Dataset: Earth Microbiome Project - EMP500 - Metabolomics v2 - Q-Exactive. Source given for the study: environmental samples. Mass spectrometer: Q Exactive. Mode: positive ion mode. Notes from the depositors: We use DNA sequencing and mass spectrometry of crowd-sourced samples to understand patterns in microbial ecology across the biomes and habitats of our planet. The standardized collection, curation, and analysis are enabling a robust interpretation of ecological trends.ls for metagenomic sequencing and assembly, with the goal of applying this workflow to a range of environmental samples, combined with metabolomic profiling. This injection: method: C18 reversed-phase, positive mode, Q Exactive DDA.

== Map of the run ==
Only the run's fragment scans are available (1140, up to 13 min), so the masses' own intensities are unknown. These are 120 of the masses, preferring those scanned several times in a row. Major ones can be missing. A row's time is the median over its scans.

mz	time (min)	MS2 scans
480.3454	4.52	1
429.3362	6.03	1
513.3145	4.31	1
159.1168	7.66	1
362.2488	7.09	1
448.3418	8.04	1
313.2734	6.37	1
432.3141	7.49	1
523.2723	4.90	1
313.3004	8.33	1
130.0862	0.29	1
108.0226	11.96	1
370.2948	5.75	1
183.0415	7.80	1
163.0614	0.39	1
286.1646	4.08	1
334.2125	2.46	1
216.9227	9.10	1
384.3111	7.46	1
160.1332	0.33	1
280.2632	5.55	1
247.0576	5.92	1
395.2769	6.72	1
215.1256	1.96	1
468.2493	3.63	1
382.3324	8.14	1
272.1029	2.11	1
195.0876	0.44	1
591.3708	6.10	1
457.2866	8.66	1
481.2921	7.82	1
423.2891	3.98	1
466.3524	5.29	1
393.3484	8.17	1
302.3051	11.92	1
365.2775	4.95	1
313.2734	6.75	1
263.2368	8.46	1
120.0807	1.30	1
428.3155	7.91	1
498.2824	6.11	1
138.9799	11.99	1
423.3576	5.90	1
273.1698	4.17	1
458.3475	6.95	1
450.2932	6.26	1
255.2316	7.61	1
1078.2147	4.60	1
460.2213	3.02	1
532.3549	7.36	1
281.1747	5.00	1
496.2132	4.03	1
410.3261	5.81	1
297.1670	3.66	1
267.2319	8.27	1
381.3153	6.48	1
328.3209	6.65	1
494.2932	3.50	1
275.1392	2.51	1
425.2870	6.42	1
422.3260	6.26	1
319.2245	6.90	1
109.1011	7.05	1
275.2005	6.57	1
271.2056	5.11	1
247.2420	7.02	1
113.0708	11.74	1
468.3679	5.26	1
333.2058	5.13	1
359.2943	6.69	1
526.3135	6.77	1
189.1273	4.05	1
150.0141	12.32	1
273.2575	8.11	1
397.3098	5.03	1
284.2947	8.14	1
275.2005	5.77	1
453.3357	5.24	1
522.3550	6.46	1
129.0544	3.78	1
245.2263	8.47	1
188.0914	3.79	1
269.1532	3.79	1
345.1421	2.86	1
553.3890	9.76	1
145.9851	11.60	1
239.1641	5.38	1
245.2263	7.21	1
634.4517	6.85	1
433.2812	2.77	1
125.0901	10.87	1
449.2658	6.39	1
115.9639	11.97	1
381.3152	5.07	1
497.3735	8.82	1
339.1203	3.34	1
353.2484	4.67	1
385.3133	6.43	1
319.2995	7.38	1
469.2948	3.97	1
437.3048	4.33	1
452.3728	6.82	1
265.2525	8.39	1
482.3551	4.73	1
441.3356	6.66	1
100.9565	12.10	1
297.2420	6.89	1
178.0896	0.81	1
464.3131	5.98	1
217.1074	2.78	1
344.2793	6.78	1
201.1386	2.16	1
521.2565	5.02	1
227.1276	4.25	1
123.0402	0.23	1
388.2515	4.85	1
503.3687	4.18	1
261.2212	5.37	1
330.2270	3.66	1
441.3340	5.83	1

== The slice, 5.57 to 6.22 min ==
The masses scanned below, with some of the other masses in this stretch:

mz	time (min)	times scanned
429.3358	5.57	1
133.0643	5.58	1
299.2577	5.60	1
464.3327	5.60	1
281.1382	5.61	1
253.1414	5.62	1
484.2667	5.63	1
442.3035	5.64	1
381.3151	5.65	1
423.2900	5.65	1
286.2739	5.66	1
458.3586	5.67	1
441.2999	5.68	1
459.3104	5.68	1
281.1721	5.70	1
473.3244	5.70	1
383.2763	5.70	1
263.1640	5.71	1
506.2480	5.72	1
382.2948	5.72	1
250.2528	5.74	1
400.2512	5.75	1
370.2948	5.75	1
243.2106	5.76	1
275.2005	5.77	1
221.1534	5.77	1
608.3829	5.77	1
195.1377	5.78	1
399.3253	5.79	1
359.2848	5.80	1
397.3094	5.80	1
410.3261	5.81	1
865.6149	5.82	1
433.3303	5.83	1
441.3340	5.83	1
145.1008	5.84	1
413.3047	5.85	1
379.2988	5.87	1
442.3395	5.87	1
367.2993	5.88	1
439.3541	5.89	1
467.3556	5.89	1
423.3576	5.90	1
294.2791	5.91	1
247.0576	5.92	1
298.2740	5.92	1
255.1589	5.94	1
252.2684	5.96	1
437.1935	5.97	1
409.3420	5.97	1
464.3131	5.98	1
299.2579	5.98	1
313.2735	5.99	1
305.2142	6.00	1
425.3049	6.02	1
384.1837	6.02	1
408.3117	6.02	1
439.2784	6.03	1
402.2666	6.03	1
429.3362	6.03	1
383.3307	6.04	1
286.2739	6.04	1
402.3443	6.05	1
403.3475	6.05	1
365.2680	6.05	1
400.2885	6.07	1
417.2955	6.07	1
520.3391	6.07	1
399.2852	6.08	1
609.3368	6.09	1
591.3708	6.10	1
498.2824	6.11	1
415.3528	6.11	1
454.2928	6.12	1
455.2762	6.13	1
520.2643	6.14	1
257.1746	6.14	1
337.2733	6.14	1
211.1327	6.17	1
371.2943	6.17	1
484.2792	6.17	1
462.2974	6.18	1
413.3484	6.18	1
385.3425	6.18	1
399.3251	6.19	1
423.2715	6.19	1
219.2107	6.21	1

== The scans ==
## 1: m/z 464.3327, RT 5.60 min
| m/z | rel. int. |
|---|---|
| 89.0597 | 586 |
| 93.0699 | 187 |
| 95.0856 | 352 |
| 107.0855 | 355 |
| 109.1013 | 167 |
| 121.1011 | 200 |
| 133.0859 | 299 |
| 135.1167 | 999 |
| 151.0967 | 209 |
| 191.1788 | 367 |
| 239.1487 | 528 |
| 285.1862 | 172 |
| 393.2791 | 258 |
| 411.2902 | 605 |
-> By mass alone: 151.0967 C6H15O4+, 135.1167 C10H15+, 133.0859 C6H13O3+, 121.1011 C9H13+, 109.1013 C8H13+, 107.0855 C8H11+, 95.0856 C7H11+, 93.0699 C7H9+, 89.0597 C4H9O2+. Possible markers: 133.0859 (polyethylene glycol unit), 89.0597 (polyethylene glycol unit).

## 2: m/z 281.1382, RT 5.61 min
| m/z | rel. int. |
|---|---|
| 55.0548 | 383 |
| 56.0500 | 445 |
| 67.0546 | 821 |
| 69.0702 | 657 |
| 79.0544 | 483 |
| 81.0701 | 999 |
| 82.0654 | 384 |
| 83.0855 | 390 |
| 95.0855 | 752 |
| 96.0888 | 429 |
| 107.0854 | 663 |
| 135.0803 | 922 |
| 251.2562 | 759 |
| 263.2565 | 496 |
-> Precursor loses C6H10O4 to 135.0803. By mass alone: 135.0803 C9H11O+, 107.0854 C8H11+, 95.0855 C7H11+, 83.0855 C6H11+, 82.0654 C5H8N+, 81.0701 C6H9+, 79.0544 C6H7+, 69.0702 C5H9+, 67.0546 C5H7+.

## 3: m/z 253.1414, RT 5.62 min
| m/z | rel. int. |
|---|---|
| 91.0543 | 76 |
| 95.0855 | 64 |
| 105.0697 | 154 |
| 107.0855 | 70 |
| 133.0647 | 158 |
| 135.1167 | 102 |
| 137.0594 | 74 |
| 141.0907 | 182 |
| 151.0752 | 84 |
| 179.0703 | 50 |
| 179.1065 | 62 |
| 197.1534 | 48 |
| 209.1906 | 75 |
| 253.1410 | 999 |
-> Tentative composition C12H22NaO4+. A better scan would help confirm this.
Possible structures for C12H22O4 [M+Na]+ (probability): Dodecanedioic acid, O=C(O)CCCCCCCCCCC(=O)O 21%; none of these 79%
Fragment ions: m/z 91.0543 C7H7+; m/z 95.0855 C7H11+; m/z 105.0697 C8H9+; m/z 107.0855 C8H11+; m/z 133.0647 C9H9O+; m/z 135.1167 C10H15+; m/z 137.0594 C8H9O2+; m/z 141.0907 C8H13O2+; m/z 151.0752 C9H11O2+; m/z 179.1065 C11H15O2+; m/z 253.1410 C12H22NaO4+ precursor

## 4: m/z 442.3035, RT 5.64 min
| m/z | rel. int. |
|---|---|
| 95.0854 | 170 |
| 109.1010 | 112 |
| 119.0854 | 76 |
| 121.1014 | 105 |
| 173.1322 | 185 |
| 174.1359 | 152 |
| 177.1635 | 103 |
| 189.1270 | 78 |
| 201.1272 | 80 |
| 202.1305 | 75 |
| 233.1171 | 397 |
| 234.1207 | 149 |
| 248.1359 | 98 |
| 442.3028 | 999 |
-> Ion formula C28H41O4+; adduct and structure open. The selected precursor is its M+1 isotope peak.

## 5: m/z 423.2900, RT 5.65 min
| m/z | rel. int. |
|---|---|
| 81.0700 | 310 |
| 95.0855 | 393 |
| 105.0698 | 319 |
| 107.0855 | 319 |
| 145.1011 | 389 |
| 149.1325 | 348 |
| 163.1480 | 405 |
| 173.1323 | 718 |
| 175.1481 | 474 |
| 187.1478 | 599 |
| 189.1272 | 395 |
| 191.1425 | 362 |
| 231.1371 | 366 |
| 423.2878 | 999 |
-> By mass alone: 173.1323 C13H17+, 163.1480 C12H19+, 149.1325 C11H17+, 145.1011 C11H13+, 107.0855 C8H11+, 105.0698 C8H9+, 95.0855 C7H11+, 81.0700 C6H9+.

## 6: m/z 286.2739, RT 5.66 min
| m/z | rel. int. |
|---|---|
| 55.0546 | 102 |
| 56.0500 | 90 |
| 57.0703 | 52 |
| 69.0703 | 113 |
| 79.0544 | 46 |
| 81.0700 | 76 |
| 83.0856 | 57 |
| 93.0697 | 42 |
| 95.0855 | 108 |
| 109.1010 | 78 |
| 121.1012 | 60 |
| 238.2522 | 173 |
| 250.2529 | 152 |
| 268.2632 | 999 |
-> Ion C17H36NO2+, likely [M+H]+ of C17H35NO2; structure open.
Fragment ions: m/z 55.0546 C4H7+; m/z 56.0500 C3H6N+; m/z 57.0703 C4H9+; m/z 69.0703 C5H9+; m/z 79.0544 C6H7+; m/z 81.0700 C6H9+; m/z 83.0856 C6H11+; m/z 93.0697 C7H9+; m/z 95.0855 C7H11+; m/z 109.1010 C8H13+; m/z 121.1012 C9H13+; m/z 238.2522 C16H32N+ (loss of CH4O2); m/z 250.2529 C17H32N+ (loss of 2 H2O); m/z 268.2632 C17H34NO+ (loss of H2O)

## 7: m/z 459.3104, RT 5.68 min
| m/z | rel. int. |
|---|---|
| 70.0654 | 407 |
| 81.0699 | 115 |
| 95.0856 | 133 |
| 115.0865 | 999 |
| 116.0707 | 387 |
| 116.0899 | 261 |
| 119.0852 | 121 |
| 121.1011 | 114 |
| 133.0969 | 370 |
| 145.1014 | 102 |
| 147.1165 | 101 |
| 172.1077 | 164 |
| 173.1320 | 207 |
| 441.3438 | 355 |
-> By mass alone: 173.1320 C13H17+, 172.1077 C7H14N3O2+, 147.1165 C11H15+, 145.1014 C11H13+, 133.0969 C5H13N2O2+, 121.1011 C9H13+, 119.0852 C9H11+, 116.0707 C5H10NO2+, 115.0865 C5H11N2O+, 95.0856 C7H11+, 81.0699 C6H9+, 70.0654 C4H8N+. Possible markers: 70.0654 (proline immonium).

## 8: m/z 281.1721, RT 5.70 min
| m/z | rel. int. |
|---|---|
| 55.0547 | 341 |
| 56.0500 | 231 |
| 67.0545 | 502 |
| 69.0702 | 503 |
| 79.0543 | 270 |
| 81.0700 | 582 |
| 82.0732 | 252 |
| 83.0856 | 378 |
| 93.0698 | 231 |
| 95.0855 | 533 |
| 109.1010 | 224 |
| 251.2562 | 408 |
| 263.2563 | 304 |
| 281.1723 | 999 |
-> Ion formula C14H26NaO4+; adduct and structure open. Another ion of the same compound would help confirm this.
Fragment ions: m/z 55.0547 C4H7+; m/z 67.0545 C5H7+; m/z 69.0702 C5H9+; m/z 79.0543 C6H7+; m/z 81.0700 C6H9+; m/z 83.0856 C6H11+; m/z 93.0698 C7H9+; m/z 95.0855 C7H11+; m/z 109.1010 C8H13+; m/z 281.1723 C14H26NaO4+ precursor

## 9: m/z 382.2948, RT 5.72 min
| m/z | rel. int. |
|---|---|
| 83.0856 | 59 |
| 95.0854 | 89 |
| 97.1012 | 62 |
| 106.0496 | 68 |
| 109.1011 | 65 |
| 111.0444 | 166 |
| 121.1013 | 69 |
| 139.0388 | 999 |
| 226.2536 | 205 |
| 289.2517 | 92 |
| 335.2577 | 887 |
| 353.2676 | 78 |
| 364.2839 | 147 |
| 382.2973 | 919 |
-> Precursor loses H2O to 364.2839. By mass alone: 139.0388 C7H7O3+, 121.1013 C9H13+, 111.0444 C6H7O2+, 109.1011 C8H13+, 106.0496 C3H8NO3+, 97.1012 C7H13+, 95.0854 C7H11+, 83.0856 C6H11+.

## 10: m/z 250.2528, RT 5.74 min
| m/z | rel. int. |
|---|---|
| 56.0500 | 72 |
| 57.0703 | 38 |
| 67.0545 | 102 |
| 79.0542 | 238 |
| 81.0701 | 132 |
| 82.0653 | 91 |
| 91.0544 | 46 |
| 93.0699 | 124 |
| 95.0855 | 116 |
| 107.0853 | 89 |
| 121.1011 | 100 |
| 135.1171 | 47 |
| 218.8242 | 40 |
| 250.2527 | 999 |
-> Appears at about the same time as scan 6, and the two masses fit one molecule, C17H35NO2, as [M+H]+ there and [M+H-2H2O]+ here. So this ion is probably C17H32N+.
Fragment ions: m/z 56.0500 C3H6N+; m/z 57.0703 C4H9+; m/z 67.0545 C5H7+; m/z 79.0542 C6H7+; m/z 81.0701 C6H9+; m/z 82.0653 C5H8N+; m/z 91.0544 C7H7+; m/z 93.0699 C7H9+; m/z 95.0855 C7H11+; m/z 107.0853 C8H11+; m/z 121.1011 C9H13+; m/z 135.1171 C10H15+; m/z 250.2527 C17H32N+ precursor

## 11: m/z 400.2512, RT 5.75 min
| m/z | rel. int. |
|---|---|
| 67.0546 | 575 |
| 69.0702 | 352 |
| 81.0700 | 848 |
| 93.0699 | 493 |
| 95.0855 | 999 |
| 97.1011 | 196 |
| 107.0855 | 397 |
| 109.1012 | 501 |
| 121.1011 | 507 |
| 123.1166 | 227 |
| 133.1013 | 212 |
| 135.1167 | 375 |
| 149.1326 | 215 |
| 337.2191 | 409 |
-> Tentative composition C21H38NO4S+.
Fragment ions: m/z 67.0546 C5H7+; m/z 69.0702 C5H9+; m/z 81.0700 C6H9+; m/z 93.0699 C7H9+; m/z 95.0855 C7H11+; m/z 97.1011 C7H13+; m/z 107.0855 C8H11+; m/z 109.1012 C8H13+; m/z 121.1011 C9H13+; m/z 123.1166 C9H15+; m/z 133.1013 C10H13+; m/z 135.1167 C10H15+; m/z 149.1326 C11H17+; m/z 337.2191 C20H33O2S+ (loss of CH5NO2)

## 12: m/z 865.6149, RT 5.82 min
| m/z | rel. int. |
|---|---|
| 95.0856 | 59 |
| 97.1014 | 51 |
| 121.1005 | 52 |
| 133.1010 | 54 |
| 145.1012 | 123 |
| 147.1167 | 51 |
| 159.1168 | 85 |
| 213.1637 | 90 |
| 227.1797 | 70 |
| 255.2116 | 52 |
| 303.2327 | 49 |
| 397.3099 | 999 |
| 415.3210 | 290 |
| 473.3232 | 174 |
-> By mass alone: 159.1168 C12H15+, 147.1167 C11H15+, 145.1012 C11H13+, 133.1010 C10H13+, 97.1014 C7H13+, 95.0856 C7H11+.

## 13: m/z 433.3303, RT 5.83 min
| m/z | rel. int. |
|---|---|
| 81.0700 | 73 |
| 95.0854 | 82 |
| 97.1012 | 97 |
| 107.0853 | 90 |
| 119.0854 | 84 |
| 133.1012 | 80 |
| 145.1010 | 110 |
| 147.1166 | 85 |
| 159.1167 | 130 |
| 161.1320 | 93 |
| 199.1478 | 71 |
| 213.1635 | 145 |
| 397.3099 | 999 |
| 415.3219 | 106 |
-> Level 2: trihydroxycholestanoic acid | C27H46O5 | [M+H-H2O]+ | CC(CCCC(C)C1CCC2C3C(O)CC4CC(O)CCC4(C)C3CC(O)C12C)C(=O)O.
Fragment ions: m/z 95.0854 C7H11+; m/z 97.1012 C7H13+; m/z 107.0853 C8H11+; m/z 119.0854 C9H11+; m/z 133.1012 C10H13+; m/z 145.1010 C11H13+; m/z 147.1166 C11H15+; m/z 159.1167 C12H15+; m/z 161.1320 C12H17+; m/z 199.1478 C15H19+; m/z 213.1635 C16H21+; m/z 397.3099 C27H41O2+ (loss of 2 H2O)

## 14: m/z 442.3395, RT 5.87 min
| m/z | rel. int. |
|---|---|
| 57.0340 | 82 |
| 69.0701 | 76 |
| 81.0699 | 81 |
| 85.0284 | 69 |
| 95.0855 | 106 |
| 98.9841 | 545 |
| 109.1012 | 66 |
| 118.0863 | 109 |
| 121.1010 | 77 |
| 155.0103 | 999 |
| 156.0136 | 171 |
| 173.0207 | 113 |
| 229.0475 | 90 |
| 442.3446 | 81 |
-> Tentative composition C29H45O3+. The selected precursor is its M+1 isotope peak.

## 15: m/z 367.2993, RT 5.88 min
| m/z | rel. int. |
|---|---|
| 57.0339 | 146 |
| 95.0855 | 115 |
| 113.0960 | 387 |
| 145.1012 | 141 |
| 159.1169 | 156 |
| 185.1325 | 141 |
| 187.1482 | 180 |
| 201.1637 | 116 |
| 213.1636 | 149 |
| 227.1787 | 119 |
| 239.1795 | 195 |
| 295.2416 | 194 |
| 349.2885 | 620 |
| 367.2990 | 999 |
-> Ion formula C26H39O+; adduct and structure open.
Fragment ions: m/z 57.0339 C3H5O+; m/z 95.0855 C7H11+; m/z 113.0960 C7H13O+; m/z 145.1012 C11H13+; m/z 159.1169 C12H15+; m/z 185.1325 C14H17+; m/z 187.1482 C14H19+; m/z 201.1637 C15H21+; m/z 213.1636 C16H21+; m/z 227.1787 C17H23+; m/z 239.1795 C18H23+; m/z 295.2416 C22H31+ (loss of C4H8O); m/z 349.2885 C26H37+ (loss of H2O); m/z 367.2990 C26H39O+ precursor

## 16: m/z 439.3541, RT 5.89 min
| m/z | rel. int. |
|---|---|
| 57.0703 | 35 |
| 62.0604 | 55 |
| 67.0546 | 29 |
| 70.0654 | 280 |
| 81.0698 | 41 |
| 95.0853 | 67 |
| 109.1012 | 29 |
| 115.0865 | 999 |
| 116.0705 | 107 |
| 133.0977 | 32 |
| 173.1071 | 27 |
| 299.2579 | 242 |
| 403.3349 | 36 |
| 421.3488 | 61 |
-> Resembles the [M+H]+ spectrum of FA 16:1 amide of ornithine (m/z 369.3112); the precursor differs by +C4H6O. 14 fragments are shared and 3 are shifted. Ion C25H47N2O4+, neutral C25H46N2O4. The formula is firmer than the structure.
Fragment ions: m/z 67.0546 C5H7+; m/z 70.0654 C4H8N+; m/z 81.0698 C6H9+; m/z 95.0853 C7H11+; m/z 109.1012 C8H13+; m/z 115.0865 C5H11N2O+; m/z 116.0705 C5H10NO2+; m/z 133.0977 C5H13N2O2+

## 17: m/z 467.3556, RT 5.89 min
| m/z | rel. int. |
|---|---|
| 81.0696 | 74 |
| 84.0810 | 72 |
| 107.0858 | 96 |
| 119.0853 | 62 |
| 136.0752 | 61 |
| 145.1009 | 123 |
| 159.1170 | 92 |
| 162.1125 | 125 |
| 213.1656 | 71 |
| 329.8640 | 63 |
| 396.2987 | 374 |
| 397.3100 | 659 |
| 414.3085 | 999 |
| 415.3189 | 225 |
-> Tentative composition C27H48NO5+. The selected precursor is its M+1 isotope peak.

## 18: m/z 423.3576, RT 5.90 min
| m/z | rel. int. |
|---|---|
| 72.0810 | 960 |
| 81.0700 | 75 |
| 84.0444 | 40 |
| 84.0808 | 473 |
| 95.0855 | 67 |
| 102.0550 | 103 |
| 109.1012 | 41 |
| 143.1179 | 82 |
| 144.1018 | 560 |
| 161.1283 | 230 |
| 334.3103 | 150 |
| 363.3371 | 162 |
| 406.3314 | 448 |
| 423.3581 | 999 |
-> Ion formula C25H47N2O3+; adduct and structure open.
Fragment ions: m/z 72.0810 C4H10N+; m/z 81.0700 C6H9+; m/z 84.0444 C4H6NO+; m/z 84.0808 C5H10N+; m/z 95.0855 C7H11+; m/z 102.0550 C4H8NO2+; m/z 109.1012 C8H13+; m/z 143.1179 C7H15N2O+; m/z 144.1018 C7H14NO2+; m/z 161.1283 C7H17N2O2+; m/z 334.3103 C22H40NO+ (loss of C3H7NO2); m/z 363.3371 C23H43N2O+ (loss of C2H4O2); m/z 406.3314 C25H44NO3+ (loss of NH3); m/z 423.3581 C25H47N2O3+ precursor

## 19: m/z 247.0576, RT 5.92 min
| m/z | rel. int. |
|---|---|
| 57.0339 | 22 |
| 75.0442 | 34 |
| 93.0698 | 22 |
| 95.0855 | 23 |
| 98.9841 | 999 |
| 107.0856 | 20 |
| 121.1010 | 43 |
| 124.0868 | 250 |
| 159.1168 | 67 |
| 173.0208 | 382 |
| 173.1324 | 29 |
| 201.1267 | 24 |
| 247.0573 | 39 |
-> Ion formula C6H16O8P+; adduct and structure open. Another ion of the same compound would help confirm this.
Fragment ions: m/z 98.9841 H4O4P+; m/z 173.0208 C3H10O6P+ (loss of C3H6O2); m/z 247.0573 C6H16O8P+ precursor

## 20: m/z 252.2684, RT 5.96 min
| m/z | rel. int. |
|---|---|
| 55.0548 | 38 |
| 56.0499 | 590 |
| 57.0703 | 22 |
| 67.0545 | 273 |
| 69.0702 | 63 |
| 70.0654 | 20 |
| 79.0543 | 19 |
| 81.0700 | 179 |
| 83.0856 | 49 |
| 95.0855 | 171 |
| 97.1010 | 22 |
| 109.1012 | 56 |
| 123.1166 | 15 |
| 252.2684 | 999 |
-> Ion formula C17H34N+; adduct and structure open.
Fragment ions: m/z 55.0548 C4H7+; m/z 56.0499 C3H6N+; m/z 67.0545 C5H7+; m/z 69.0702 C5H9+; m/z 81.0700 C6H9+; m/z 83.0856 C6H11+; m/z 95.0855 C7H11+; m/z 109.1012 C8H13+; m/z 252.2684 C17H34N+ precursor

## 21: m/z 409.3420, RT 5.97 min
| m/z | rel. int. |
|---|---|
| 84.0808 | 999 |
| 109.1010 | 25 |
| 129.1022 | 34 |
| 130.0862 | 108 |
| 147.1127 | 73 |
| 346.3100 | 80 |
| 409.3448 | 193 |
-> Ion C24H45N2O3+, likely [M+H]+ of C24H44N2O3; structure open. Class: Carboxylic acids and derivatives.
Fragment ions: m/z 84.0808 C5H10N+; m/z 130.0862 C6H12NO2+; m/z 147.1127 C6H15N2O2+; m/z 346.3100 C23H40NO+ (loss of CH5NO2); m/z 409.3448 C24H45N2O3+ precursor

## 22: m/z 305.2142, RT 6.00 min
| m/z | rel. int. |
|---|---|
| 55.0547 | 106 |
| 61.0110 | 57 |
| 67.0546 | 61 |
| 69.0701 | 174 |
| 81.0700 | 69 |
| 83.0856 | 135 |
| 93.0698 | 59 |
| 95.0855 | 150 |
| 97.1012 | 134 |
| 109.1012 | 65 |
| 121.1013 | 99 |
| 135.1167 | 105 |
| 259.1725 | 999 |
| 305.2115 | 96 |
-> Ion C16H33O3S+, likely [M+H]+ of C16H32O3S; structure open.
Fragment ions: m/z 55.0547 C4H7+; m/z 61.0110 C2H5S+; m/z 67.0546 C5H7+; m/z 69.0701 C5H9+; m/z 81.0700 C6H9+; m/z 83.0856 C6H11+; m/z 93.0698 C7H9+; m/z 95.0855 C7H11+; m/z 97.1012 C7H13+; m/z 109.1012 C8H13+; m/z 121.1013 C9H13+; m/z 135.1167 C10H15+; m/z 259.1725 C14H27O2S+ (loss of C2H6O); m/z 305.2115 C16H33O3S+ precursor

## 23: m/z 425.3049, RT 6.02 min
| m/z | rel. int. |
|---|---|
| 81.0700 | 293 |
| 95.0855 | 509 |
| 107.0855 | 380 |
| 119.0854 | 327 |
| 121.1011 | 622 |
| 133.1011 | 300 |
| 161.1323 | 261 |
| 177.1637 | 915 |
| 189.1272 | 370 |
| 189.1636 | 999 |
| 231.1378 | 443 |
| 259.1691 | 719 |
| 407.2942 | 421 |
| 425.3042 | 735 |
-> Level 3: related to the [M+H]+ ion of Betulonic acid, C=C(C)C1CCC2(C(=O)O)CCC3(C)C(CCC4C5(C)CCC(=O)C(C)(C)C5CCC43C)C12, with -C2H6 (-30.0470 Da). (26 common, 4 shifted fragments) Ion C28H41O3+, neutral C28H40O3. The scaffold is a hypothesis.
Fragment ions: m/z 81.0700 C6H9+; m/z 95.0855 C7H11+; m/z 107.0855 C8H11+; m/z 119.0854 C9H11+; m/z 121.1011 C9H13+; m/z 133.1011 C10H13+; m/z 161.1323 C12H17+; m/z 177.1637 C13H21+; m/z 189.1636 C14H21+; m/z 259.1691 C17H23O2+; m/z 407.2942 C28H39O2+ (loss of H2O); m/z 425.3042 C28H41O3+ precursor

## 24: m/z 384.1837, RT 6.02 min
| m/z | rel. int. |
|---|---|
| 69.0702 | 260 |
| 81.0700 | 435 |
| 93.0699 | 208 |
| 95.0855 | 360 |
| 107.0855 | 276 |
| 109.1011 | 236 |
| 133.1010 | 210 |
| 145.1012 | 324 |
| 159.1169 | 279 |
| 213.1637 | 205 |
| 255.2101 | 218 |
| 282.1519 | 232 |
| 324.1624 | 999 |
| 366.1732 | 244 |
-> Level 4: C19H29NO5S | [M+H]+.
Fragment ions: m/z 69.0702 C5H9+; m/z 81.0700 C6H9+; m/z 93.0699 C7H9+; m/z 95.0855 C7H11+; m/z 107.0855 C8H11+; m/z 109.1011 C8H13+; m/z 133.1010 C10H13+; m/z 145.1012 C11H13+; m/z 159.1169 C12H15+; m/z 213.1637 C16H21+; m/z 282.1519 C15H24NO2S+; m/z 324.1624 C17H26NO3S+ (loss of C2H4O2); m/z 366.1732 C19H28NO4S+ (loss of H2O)

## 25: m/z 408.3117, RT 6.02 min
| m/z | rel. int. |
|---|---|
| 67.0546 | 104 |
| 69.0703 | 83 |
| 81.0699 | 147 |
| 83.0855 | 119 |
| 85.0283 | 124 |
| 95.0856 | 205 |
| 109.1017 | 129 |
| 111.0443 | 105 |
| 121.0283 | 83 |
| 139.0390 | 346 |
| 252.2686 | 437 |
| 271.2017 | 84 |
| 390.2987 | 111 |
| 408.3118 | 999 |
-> Ion formula C24H42NO4+; adduct and structure open. A better scan would help confirm this.
Fragment ions: m/z 67.0546 C5H7+; m/z 69.0703 C5H9+; m/z 81.0699 C6H9+; m/z 83.0855 C6H11+; m/z 85.0283 C4H5O2+; m/z 95.0856 C7H11+; m/z 109.1017 C8H13+; m/z 111.0443 C6H7O2+; m/z 121.0283 C7H5O2+; m/z 139.0390 C7H7O3+; m/z 252.2686 C17H34N+; m/z 390.2987 C24H40NO3+ (loss of H2O); m/z 408.3118 C24H42NO4+ precursor

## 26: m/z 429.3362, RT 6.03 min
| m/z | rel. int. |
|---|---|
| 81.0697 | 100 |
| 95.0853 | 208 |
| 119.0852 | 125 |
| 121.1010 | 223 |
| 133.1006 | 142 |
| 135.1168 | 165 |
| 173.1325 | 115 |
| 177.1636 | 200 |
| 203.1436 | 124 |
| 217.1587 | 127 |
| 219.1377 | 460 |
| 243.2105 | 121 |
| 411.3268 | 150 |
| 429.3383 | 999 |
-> Ion C28H45O3+, likely [M+H]+ of C28H44O3; structure open.
Possible structures for C28H44O3 [M+H]+ (probability): CC(C)C1=C2C3CCC4C(C)(CCC5C(C)C(O)CCC54C)C3CCC2(CO)CC1=O 28%; none of these 72%
Fragment ions: m/z 81.0697 C6H9+; m/z 95.0853 C7H11+; m/z 119.0852 C9H11+; m/z 121.1010 C9H13+; m/z 133.1006 C10H13+; m/z 135.1168 C10H15+; m/z 173.1325 C13H17+; m/z 177.1636 C13H21+; m/z 203.1436 C14H19O+; m/z 217.1587 C15H21O+; m/z 219.1377 C14H19O2+; m/z 243.2105 C18H27+; m/z 411.3268 C28H43O2+ (loss of H2O); m/z 429.3383 C28H45O3+ precursor

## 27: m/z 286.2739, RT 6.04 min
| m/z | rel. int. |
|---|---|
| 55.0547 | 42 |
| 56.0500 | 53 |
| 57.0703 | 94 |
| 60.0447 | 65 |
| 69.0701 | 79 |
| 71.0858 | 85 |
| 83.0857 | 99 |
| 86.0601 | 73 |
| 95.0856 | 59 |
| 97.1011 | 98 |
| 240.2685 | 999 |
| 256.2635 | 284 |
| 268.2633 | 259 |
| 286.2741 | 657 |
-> Level 3: related to the [M+H]+ ion of a known compound, CCCCCCCCCCCCCNC(CO)C(=O)O, with +CH2 -O (-1.9793 Da). 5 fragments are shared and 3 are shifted. Ion C17H36NO2+, neutral C17H35NO2. The formula is firmer than the structure.
Fragment ions: m/z 56.0500 C3H6N+; m/z 57.0703 C4H9+; m/z 60.0447 C2H6NO+; m/z 71.0858 C5H11+; m/z 86.0601 C4H8NO+; m/z 240.2685 C16H34N+ (loss of CH2O2); m/z 268.2633 C17H34NO+ (loss of H2O); m/z 286.2741 C17H36NO2+ precursor

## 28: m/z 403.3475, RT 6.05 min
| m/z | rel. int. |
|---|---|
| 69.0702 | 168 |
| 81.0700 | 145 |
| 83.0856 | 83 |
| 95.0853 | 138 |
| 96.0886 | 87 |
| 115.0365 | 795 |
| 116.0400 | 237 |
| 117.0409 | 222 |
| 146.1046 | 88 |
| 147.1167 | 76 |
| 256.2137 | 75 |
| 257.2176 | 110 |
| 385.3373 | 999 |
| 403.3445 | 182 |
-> Precursor loses H2O to 385.3373. By mass alone: 147.1167 C11H15+, 95.0853 C7H11+, 83.0856 C6H11+, 81.0700 C6H9+, 69.0702 C5H9+.

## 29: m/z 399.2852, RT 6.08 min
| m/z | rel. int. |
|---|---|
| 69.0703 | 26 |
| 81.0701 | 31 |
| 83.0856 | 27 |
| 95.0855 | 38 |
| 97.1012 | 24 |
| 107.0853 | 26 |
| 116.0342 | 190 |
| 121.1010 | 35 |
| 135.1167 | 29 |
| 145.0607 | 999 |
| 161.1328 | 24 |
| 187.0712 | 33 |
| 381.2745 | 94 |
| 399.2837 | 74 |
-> Ion formula C21H39N2O5+; adduct and structure open.
Fragment ions: m/z 116.0342 C4H6NO3+; m/z 145.0607 C5H9N2O3+; m/z 381.2745 C21H37N2O4+ (loss of H2O); m/z 399.2837 C21H39N2O5+ precursor

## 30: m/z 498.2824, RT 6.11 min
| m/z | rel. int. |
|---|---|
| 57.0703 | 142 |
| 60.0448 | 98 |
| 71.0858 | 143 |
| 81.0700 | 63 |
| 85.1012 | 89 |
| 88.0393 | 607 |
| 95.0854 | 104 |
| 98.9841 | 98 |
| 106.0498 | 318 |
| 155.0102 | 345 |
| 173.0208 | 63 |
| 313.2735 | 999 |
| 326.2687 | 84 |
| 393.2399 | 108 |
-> Tentatively the lipid LPS 16:0 (C22H44NO9P, [M+H]+).
Fragment ions: m/z 57.0703 C4H9+; m/z 60.0448 C2H6NO+; m/z 71.0858 C5H11+; m/z 81.0700 C6H9+; m/z 85.1012 C6H13+; m/z 88.0393 C3H6NO2+; m/z 95.0854 C7H11+; m/z 98.9841 H4O4P+; m/z 106.0498 C3H8NO3+; m/z 155.0102 C3H8O5P+; m/z 173.0208 C3H10O6P+; m/z 313.2735 C19H37O3+; m/z 326.2687 C19H36NO3+; m/z 393.2399 C19H38O6P+

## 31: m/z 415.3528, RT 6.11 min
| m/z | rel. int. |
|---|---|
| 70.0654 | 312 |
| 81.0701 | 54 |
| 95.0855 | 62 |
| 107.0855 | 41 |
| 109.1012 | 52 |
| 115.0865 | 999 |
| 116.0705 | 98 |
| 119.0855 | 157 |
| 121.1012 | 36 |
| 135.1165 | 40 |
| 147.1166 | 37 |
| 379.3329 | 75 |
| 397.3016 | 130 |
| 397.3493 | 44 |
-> Ion C23H47N2O4+, likely [M+H]+ of C23H46N2O4; structure open. Class: Carboxylic acids and derivatives.
Possible structures for C23H46N2O4 [M+H]+ (probability): 3-hydroxyoctadecanoyl ornithine, CCCCCCCCCCCCCCCC(O)CC(=O)NC(CCCN)C(=O)O 19%; none of these 81%
Fragment ions: m/z 70.0654 C4H8N+; m/z 81.0701 C6H9+; m/z 95.0855 C7H11+; m/z 107.0855 C8H11+; m/z 109.1012 C8H13+; m/z 115.0865 C5H11N2O+; m/z 116.0705 C5H10NO2+; m/z 119.0855 C9H11+; m/z 379.3329 C23H43N2O2+ (loss of 2 H2O)

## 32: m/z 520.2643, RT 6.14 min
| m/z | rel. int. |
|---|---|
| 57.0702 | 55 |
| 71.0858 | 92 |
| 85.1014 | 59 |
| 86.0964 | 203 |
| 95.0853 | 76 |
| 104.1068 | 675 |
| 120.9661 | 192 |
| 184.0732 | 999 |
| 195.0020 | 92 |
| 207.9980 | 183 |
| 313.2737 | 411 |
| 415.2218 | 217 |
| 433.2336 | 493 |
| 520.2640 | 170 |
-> Elutes with scan 30, and together they fit one molecule, C22H44NO9P, as [M+H]+ there and [M+Na]+ here. So this ion is probably C22H44NNaO9P+.
Fragment ions: m/z 57.0702 C4H9+; m/z 71.0858 C5H11+; m/z 85.1014 C6H13+; m/z 86.0964 C5H12N+; m/z 95.0853 C7H11+; m/z 104.1068 C5H14NO+; m/z 195.0020 C3H9NaO6P+; m/z 207.9980 C3H8NNaO6P+; m/z 313.2737 C19H37O3+; m/z 415.2218 C19H37NaO6P+; m/z 520.2640 C22H44NNaO9P+ precursor

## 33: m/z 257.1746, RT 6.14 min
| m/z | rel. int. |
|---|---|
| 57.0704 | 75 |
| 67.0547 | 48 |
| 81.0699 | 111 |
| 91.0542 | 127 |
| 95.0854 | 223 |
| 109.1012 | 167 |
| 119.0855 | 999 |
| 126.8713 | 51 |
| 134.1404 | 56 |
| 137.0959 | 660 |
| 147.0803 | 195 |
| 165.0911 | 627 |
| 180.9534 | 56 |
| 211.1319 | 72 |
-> Ion C14H25O4+, likely [M+H]+ of C14H24O4; structure open.
Fragment ions: m/z 57.0704 C4H9+; m/z 67.0547 C5H7+; m/z 81.0699 C6H9+; m/z 91.0542 C7H7+; m/z 95.0854 C7H11+; m/z 109.1012 C8H13+; m/z 119.0855 C9H11+; m/z 137.0959 C9H13O+; m/z 211.1319 C12H19O3+ (loss of C2H6O)

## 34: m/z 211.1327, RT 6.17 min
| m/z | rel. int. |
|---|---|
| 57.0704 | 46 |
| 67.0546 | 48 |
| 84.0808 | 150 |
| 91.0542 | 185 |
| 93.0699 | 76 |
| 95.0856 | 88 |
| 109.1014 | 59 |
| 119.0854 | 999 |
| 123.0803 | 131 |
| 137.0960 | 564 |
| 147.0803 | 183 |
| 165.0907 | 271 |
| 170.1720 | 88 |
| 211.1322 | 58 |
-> Precursor loses C2H6O to 165.0907. By mass alone: 137.0960 C9H13O+, 123.0803 C8H11O+, 119.0854 C9H11+, 109.1014 C8H13+, 95.0856 C7H11+, 93.0699 C7H9+, 91.0542 C7H7+. Possible markers: 91.0542 (benzyl or tropylium).

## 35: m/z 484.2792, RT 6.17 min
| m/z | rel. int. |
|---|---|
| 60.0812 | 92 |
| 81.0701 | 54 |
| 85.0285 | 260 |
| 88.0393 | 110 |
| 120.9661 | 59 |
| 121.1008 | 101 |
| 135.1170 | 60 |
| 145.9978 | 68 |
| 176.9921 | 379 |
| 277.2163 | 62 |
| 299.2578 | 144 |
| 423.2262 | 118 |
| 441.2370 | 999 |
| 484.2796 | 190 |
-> Tentative composition C23H44NNaO6P+. Class: Glycerophospholipids.
Fragment ions: m/z 60.0812 C3H10N+; m/z 81.0701 C6H9+; m/z 85.0285 C4H5O2+; m/z 88.0393 C3H6NO2+; m/z 121.1008 C9H13+; m/z 135.1170 C10H15+; m/z 145.9978 C2H6NNaO3P+; m/z 176.9921 C3H7NaO5P+; m/z 277.2163 C18H29O2+; m/z 299.2578 C18H35O3+; m/z 423.2262 C21H37NaO5P+ (loss of C2H7NO); m/z 441.2370 C21H39NaO6P+ (loss of C2H5N); m/z 484.2796 C23H44NNaO6P+ precursor

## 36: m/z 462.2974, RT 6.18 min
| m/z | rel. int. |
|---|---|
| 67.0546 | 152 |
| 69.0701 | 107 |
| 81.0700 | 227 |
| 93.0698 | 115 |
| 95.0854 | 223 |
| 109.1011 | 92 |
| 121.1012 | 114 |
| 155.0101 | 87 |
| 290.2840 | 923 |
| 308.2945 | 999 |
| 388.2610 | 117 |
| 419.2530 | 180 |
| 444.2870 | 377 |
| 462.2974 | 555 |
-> Probably LPE O-18:3, C23H44NO6P, as [M+H]+.
Fragment ions: m/z 67.0546 C5H7+; m/z 69.0701 C5H9+; m/z 81.0700 C6H9+; m/z 93.0698 C7H9+; m/z 95.0854 C7H11+; m/z 109.1011 C8H13+; m/z 121.1012 C9H13+; m/z 155.0101 C3H8O5P+; m/z 290.2840 C20H36N+; m/z 308.2945 C20H38NO+; m/z 388.2610 C20H39NO4P+ (loss of C3H6O2); m/z 444.2870 C23H43NO5P+ (loss of H2O); m/z 462.2974 C23H45NO6P+ precursor

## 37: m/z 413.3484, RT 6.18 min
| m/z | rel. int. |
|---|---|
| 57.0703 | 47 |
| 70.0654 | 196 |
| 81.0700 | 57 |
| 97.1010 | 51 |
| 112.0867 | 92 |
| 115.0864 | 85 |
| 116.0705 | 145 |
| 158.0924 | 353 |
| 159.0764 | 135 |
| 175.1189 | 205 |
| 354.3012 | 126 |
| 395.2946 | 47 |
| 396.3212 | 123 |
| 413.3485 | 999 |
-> C16:0 N-Acyl Arginine, C22H44N4O3, [M+H]+, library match (level 2). SMILES CCCCCCCCCCCCCCCC(=O)NC(CCCNC(=N)N)C(=O)O Chain isomers are possible.
Fragment ions: m/z 57.0703 C4H9+; m/z 70.0654 C4H8N+; m/z 81.0700 C6H9+; m/z 97.1010 C7H13+; m/z 112.0867 C5H10N3+; m/z 115.0864 C5H11N2O+; m/z 116.0705 C5H10NO2+; m/z 158.0924 C6H12N3O2+; m/z 159.0764 C6H11N2O3+; m/z 175.1189 C6H15N4O2+; m/z 354.3012 C21H40NO3+ (loss of CH5N3); m/z 396.3212 C22H42N3O3+ (loss of NH3); m/z 413.3485 C22H45N4O3+ precursor

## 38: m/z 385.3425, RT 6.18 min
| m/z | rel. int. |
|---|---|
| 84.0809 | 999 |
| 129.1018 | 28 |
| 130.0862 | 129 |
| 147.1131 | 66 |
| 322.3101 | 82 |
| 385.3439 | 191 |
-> Ion C22H45N2O3+, likely [M+H]+ of C22H44N2O3; structure open.
Possible structures for C22H44N2O3 [M+H]+ (probability): 2-amino-6-(hexadecanoylamino)hexanoic acid, CCCCCCCCCCCCCCCC(=O)NCCCCC(N)C(=O)O 18%; Lys-C16:0, CCCCCCCCCCCCCCCC(=O)NC(CCCCN)C(=O)O 12%; none of these 70%
Fragment ions: m/z 84.0809 C5H10N+; m/z 130.0862 C6H12NO2+; m/z 147.1131 C6H15N2O2+; m/z 322.3101 C21H40NO+ (loss of CH5NO2); m/z 385.3439 C22H45N2O3+ precursor

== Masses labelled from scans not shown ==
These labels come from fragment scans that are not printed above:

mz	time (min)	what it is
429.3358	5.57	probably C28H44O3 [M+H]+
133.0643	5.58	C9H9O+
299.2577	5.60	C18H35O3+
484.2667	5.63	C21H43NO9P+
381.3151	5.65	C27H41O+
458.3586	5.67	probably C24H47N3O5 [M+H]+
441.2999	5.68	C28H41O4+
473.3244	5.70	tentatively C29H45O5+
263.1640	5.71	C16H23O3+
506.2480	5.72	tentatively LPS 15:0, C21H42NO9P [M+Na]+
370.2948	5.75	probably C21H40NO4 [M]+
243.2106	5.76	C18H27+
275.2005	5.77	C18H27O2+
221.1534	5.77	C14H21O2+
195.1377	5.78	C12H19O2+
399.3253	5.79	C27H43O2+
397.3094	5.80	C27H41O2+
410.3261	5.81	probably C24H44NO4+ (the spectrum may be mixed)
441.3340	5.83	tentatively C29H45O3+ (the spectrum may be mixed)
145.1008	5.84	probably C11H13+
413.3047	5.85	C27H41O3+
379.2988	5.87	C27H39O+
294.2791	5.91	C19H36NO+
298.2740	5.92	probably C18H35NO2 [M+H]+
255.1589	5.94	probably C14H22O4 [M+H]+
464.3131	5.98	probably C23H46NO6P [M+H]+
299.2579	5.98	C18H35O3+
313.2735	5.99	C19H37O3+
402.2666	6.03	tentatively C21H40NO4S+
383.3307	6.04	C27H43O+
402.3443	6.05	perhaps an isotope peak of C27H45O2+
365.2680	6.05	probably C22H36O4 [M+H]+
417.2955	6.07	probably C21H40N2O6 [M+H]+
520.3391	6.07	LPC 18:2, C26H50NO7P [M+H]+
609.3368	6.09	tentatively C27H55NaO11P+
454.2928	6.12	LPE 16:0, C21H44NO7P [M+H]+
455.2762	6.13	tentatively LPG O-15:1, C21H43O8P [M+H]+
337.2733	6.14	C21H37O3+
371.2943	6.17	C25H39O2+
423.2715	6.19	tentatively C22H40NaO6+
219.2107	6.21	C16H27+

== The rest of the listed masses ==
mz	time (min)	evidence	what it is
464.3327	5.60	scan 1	unknown
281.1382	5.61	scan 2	unknown
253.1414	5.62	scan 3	tentatively C12H22NaO4+
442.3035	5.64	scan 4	perhaps an isotope peak of C28H41O4+
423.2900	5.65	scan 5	unknown
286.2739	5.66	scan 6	probably C17H35NO2 [M+H]+
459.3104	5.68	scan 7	unknown
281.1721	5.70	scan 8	probably C14H26NaO4+
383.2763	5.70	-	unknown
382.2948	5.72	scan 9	unknown
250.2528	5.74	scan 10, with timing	probably [M+H-2H2O]+ of the molecule that gives 286.2739 (C17H35NO2)
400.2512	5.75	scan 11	tentatively C21H38NO4S+
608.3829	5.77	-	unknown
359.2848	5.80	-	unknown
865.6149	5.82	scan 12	unknown
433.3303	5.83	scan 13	putatively trihydroxycholestanoic acid, C27H46O5 [M+H-H2O]+
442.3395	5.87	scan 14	perhaps an isotope peak of C29H45O3+
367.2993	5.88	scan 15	C26H39O+
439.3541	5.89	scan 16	probably C25H46N2O4 [M+H]+
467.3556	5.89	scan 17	perhaps an isotope peak of C27H48NO5+
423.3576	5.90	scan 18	C25H47N2O3+
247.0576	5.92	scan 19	probably C6H16O8P+
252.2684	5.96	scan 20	C17H34N+
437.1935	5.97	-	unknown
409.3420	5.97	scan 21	probably C24H44N2O3 [M+H]+
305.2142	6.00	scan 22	probably C16H32O3S [M+H]+
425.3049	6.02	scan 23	probably C28H40O3 [M+H]+
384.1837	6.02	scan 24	probably C19H29NO5S [M+H]+
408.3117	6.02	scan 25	probably C24H42NO4+
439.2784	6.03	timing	probably [M+Na]+ of the molecule that gives 417.2955 (C21H40N2O6)
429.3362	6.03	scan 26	probably C28H44O3 [M+H]+
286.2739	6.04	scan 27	probably C17H35NO2 [M+H]+
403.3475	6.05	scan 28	unknown
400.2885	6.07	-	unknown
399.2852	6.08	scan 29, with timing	probably [M+H-H2O]+ of the molecule that gives 417.2955 (C21H40N2O6)
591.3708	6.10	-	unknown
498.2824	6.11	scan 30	tentatively LPS 16:0, C22H44NO9P [M+H]+
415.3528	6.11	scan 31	probably C23H46N2O4 [M+H]+
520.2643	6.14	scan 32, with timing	probably [M+Na]+ of the molecule that gives 498.2824 (tentatively LPS 16:0)
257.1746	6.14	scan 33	probably C14H24O4 [M+H]+
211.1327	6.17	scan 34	unknown
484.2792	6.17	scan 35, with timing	probably [M+Na]+ of the molecule that gives 462.2974 (likely LPE O-18:3)
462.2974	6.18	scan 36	likely LPE O-18:3, C23H44NO6P [M+H]+
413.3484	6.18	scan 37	putatively C16:0 N-Acyl Arginine or an isomer, C22H44N4O3 [M+H]+
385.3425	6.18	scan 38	probably C22H44N2O3 [M+H]+
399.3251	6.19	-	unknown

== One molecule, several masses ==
- At 5.66 min, 2 masses probably come from one molecule, C17H35NO2: 286.2739 [M+H]+ and 250.2528 [M+H-2H2O]+.
- At 6.07 min, 3 masses probably come from one molecule, C21H40N2O6: 417.2955 [M+H]+, 439.2784 [M+Na]+ and 399.2852 [M+H-H2O]+.
- At 6.11 min, 2 masses probably come from one molecule, tentatively LPS 16:0 (C22H44NO9P): 498.2824 [M+H]+ and 520.2643 [M+Na]+.
- At 6.18 min, 2 masses probably come from one molecule, likely LPE O-18:3 (C23H44NO6P): 462.2974 [M+H]+ and 484.2792 [M+Na]+.